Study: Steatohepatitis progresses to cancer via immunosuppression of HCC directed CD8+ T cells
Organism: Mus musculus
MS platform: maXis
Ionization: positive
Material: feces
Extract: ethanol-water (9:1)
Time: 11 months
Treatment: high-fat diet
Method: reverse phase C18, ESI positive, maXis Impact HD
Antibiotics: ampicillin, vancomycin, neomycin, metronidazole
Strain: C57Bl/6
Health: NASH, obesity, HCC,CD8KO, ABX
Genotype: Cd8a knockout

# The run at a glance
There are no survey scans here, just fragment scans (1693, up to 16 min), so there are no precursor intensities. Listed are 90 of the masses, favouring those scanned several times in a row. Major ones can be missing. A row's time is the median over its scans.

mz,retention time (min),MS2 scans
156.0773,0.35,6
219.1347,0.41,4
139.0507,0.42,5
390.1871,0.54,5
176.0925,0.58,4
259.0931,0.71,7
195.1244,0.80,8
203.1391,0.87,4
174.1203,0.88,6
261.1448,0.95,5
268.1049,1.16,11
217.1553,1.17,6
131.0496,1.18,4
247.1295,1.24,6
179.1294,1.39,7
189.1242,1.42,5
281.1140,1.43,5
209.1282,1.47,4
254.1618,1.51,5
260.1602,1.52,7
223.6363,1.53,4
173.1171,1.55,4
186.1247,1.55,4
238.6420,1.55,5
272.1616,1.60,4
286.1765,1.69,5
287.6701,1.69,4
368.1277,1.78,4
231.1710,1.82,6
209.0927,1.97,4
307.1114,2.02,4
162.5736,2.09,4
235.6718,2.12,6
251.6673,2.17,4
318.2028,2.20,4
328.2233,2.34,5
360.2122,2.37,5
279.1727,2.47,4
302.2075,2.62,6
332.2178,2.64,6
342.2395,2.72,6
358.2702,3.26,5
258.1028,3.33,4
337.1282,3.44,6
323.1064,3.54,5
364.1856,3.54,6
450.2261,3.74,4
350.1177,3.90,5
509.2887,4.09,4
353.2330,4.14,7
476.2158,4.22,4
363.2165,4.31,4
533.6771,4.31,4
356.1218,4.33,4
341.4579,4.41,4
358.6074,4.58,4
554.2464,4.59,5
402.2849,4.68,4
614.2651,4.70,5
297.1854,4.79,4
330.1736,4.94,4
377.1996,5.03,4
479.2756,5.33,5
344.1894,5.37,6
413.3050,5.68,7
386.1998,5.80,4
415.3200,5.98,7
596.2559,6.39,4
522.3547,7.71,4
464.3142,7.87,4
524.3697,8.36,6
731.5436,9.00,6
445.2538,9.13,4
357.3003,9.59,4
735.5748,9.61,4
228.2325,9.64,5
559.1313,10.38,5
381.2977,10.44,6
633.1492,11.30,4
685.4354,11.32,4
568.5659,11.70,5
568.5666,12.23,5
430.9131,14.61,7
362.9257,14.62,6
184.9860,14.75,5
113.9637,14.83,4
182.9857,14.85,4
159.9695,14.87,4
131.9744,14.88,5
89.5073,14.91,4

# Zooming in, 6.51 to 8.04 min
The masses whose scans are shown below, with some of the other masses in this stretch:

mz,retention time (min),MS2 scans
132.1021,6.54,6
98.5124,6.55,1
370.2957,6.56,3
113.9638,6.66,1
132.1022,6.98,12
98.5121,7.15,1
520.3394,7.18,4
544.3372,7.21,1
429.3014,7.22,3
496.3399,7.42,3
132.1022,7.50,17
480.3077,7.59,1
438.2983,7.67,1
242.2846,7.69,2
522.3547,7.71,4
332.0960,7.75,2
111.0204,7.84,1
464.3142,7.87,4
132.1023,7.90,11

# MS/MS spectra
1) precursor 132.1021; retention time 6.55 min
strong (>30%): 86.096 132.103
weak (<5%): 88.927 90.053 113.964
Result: Likely formula C6H13NO2 ([M+H]+, ion C6H14NO2+).
Peaks: m/z 132.103 C6H14NO2+ precursor | m/z 86.096 C5H12N+
Possible structures for C6H13NO2 [M+H]+ (probability): Leucine, CC(C)CC(N)C(=O)O: 0.50 | 2-(propylamino)propanoic acid, CCCNC(C)C(=O)O: 0.04 | 2-(propan-2-ylamino)propanoic acid, CC(C)NC(C)C(=O)O: 0.04 | something else: 0.42

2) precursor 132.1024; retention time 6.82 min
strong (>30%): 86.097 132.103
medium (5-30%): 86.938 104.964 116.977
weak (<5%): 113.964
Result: Likely formula C6H13NO2 ([M+H]+, ion C6H14NO2+).
Peaks: m/z 132.103 C6H14NO2+ precursor | m/z 86.097 C5H12N+
Possible structures for C6H13NO2 [M+H]+ (probability): Isoleucine, CCC(C)C(N)C(=O)O: 0.34 | Leucine, CC(C)CC(N)C(=O)O: 0.05 | something else: 0.61

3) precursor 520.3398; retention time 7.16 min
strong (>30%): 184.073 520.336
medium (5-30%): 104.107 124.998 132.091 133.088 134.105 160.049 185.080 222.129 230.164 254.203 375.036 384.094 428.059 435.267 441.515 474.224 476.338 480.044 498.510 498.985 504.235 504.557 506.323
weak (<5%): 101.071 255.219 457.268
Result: lysophosphatidylcholine; LPC 18:2; C26H50NO7P; [M+H]+.
Peaks: m/z 520.336 C26H51NO7P+ precursor | m/z 506.323 C25H49NO7P+ | m/z 457.268 C24H42O6P+ | m/z 435.267 C25H40O4P+ | m/z 222.129 C16H16N+ | m/z 185.080 C9H13O4+ | m/z 184.073 C5H15NO4P+ | m/z 124.998 C2H6O4P+ | m/z 104.107 C5H14NO+

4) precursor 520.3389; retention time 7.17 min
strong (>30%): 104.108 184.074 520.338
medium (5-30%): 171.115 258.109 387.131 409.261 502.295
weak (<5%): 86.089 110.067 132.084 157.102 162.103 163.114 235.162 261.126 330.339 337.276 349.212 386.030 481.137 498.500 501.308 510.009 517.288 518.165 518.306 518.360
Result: Level 3: LPC 18:2 | C26H50NO7P | [M+H]+.
Peaks: m/z 520.338 C26H51NO7P+ precursor | m/z 349.212 C17H34O5P+ | m/z 337.276 C21H37O3+ | m/z 330.339 C20H44NO2+ | m/z 258.109 C8H21NO6P+ | m/z 157.102 C12H13+ | m/z 104.108 C5H14NO+

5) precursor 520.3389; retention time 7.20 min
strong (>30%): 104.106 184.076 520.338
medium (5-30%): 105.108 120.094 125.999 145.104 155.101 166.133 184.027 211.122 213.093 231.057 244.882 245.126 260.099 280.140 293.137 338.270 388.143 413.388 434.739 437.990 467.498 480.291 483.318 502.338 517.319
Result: Ion formula C26H51NO7P+; adduct and structure open.
Peaks: m/z 520.338 C26H51NO7P+ precursor | m/z 338.270 C20H36NO3+ | m/z 184.076 C12H10NO+ | m/z 104.106 C5H14NO+

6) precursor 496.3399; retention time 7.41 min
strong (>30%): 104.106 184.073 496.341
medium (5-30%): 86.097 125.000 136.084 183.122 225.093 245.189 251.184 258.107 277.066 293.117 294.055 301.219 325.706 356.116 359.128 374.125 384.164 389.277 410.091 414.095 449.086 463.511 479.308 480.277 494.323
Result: lysophosphatidylcholine; LPC 16:0; C24H50NO7P; [M+H]+.
Peaks: m/z 496.341 C24H51NO7P+ precursor | m/z 479.308 C24H48O7P+ | m/z 245.189 C17H25O+ | m/z 184.073 C5H15NO4P+ | m/z 125.000 C2H6O4P+ | m/z 104.106 C5H14NO+ | m/z 86.097 C5H12N+

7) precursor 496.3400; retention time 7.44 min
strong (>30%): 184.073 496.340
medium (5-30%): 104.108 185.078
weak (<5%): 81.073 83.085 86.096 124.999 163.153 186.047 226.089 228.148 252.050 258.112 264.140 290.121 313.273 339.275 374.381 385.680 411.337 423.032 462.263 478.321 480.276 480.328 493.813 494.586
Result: [M+H]+ of LPC 16:0, C24H50NO7P (rule-based lipid annotation).
Peaks: m/z 496.340 C24H51NO7P+ precursor | m/z 313.273 C19H37O3+ | m/z 184.073 C5H15NO4P+ | m/z 124.999 C2H6O4P+ | m/z 104.108 C5H14NO+ | m/z 86.096 C5H12N+ | m/z 83.085 C6H11+

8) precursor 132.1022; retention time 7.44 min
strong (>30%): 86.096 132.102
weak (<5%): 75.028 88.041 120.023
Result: Likely formula C6H13NO2 ([M+H]+, ion C6H14NO2+).
Peaks: m/z 132.102 C6H14NO2+ precursor | m/z 86.096 C5H12N+

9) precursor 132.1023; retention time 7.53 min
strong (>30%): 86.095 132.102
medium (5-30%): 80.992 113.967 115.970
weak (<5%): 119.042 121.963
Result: Likely formula C6H13NO2 ([M+H]+, ion C6H14NO2+). Class: Carboxylic acids and derivatives.
Peaks: m/z 132.102 C6H14NO2+ precursor | m/z 86.095 C5H12N+
Possible structures for C6H13NO2 [M+H]+ (probability): Leucine, CC(C)CC(N)C(=O)O: 0.15 | Isoleucine, CCC(C)C(N)C(=O)O: 0.07 | something else: 0.78

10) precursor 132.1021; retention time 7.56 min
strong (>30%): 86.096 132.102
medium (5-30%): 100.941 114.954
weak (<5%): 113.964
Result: Likely formula C6H13NO2 ([M+H]+, ion C6H14NO2+).
Peaks: m/z 132.102 C6H14NO2+ precursor | m/z 86.096 C5H12N+

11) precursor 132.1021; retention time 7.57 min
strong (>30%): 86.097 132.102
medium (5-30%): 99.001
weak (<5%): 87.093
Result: Likely formula C6H13NO2 ([M+H]+, ion C6H14NO2+). Class: Carboxylic acids and derivatives.
Peaks: m/z 132.102 C6H14NO2+ precursor | m/z 86.097 C5H12N+
Possible structures for C6H13NO2 [M+H]+ (probability): 2-(propylamino)propanoic acid, CCCNC(C)C(=O)O: 0.07 | Leucine, CC(C)CC(N)C(=O)O: 0.07 | something else: 0.86

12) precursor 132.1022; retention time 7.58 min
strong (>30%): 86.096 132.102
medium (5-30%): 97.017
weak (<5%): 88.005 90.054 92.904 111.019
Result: Likely formula C6H13NO2 ([M+H]+, ion C6H14NO2+).
Peaks: m/z 132.102 C6H14NO2+ precursor | m/z 90.054 C3H8NO2+ | m/z 86.096 C5H12N+
Possible structures for C6H13NO2 [M+H]+ (probability): Isoleucine, CCC(C)C(N)C(=O)O: 0.21 | Leucine, CC(C)CC(N)C(=O)O: 0.05 | something else: 0.74

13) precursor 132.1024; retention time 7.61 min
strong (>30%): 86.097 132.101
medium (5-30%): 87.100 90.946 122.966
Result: Likely formula C6H13NO2 ([M+H]+, ion C6H14NO2+).
Peaks: m/z 132.101 C6H14NO2+ precursor | m/z 86.097 C5H12N+
Possible structures for C6H13NO2 [M+H]+ (probability): Leucine, CC(C)CC(N)C(=O)O: 0.34 | something else: 0.66

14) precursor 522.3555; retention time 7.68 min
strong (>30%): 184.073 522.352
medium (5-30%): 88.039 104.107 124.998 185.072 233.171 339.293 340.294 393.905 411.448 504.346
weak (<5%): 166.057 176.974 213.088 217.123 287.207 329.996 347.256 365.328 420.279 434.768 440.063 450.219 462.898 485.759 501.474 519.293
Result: Level 3: LPC 18:1 | C26H52NO7P | [M+H]+.
Peaks: m/z 522.352 C26H53NO7P+ precursor | m/z 504.346 C26H51NO6P+ | m/z 217.123 C14H17O2+ | m/z 213.088 C7H18O5P+ | m/z 184.073 C5H15NO4P+ | m/z 124.998 C2H6O4P+ | m/z 104.107 C5H14NO+ | m/z 88.039 C3H6NO2+

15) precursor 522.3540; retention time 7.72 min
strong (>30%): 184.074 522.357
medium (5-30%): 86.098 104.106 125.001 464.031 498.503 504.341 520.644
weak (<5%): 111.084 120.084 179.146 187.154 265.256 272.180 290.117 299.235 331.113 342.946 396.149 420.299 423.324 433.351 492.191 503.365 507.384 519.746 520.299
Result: lysophosphatidylcholine; LPC 18:1; C26H52NO7P; [M+H]+.
Peaks: m/z 522.357 C26H53NO7P+ precursor | m/z 504.341 C26H51NO6P+ | m/z 423.324 C22H48O5P+ | m/z 125.001 C2H6O4P+ | m/z 104.106 C5H14NO+ | m/z 86.098 C5H12N+

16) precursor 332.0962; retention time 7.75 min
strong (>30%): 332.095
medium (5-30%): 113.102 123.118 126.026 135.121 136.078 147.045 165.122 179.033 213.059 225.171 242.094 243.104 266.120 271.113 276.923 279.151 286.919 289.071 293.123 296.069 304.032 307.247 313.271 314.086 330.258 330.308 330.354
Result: Best ion formula, uncertain: C11H19NNaO9+. This ion alone may not settle the call.

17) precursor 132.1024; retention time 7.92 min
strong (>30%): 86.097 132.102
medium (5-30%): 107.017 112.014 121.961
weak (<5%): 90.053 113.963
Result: Likely formula C6H13NO2 ([M+H]+, ion C6H14NO2+).
Peaks: m/z 132.102 C6H14NO2+ precursor | m/z 86.097 C5H12N+
Possible structures for C6H13NO2 [M+H]+ (probability): Leucine, CC(C)CC(N)C(=O)O: 0.50 | Isoleucine, CCC(C)C(N)C(=O)O: 0.07 | something else: 0.43

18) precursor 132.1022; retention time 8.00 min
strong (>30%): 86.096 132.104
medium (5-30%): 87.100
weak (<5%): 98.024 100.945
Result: Likely formula C6H13NO2 ([M+H]+, ion C6H14NO2+). Class: Carboxylic acids and derivatives.
Peaks: m/z 86.096 C5H12N+
Possible structures for C6H13NO2 [M+H]+ (probability): Leucine, CC(C)CC(N)C(=O)O: 0.34 | something else: 0.66

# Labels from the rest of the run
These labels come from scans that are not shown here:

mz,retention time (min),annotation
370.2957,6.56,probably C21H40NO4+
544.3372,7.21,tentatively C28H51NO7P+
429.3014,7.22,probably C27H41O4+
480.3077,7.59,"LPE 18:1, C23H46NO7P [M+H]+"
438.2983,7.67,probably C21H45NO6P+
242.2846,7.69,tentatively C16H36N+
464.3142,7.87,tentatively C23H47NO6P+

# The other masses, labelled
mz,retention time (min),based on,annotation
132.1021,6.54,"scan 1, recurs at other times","probably C6H13NO2 [M+H]+ (perhaps background, or a peak's tail)"
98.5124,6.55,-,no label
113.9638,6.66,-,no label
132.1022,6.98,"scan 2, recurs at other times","probably C6H13NO2 [M+H]+ (perhaps background, or a peak's tail)"
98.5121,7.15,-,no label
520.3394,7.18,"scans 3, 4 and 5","LPC 18:2, C26H50NO7P [M+H]+"
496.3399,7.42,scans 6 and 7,"LPC 16:0, C24H50NO7P [M+H]+"
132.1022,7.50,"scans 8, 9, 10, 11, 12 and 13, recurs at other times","probably C6H13NO2 [M+H]+ (perhaps background, or a peak's tail)"
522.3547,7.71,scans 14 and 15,"LPC 18:1, C26H52NO7P [M+H]+"
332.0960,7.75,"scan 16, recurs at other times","tentatively C11H19NNaO9+ (perhaps background, or a peak's tail)"
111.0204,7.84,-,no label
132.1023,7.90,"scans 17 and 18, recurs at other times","probably C6H13NO2 [M+H]+ (perhaps background, or a peak's tail)"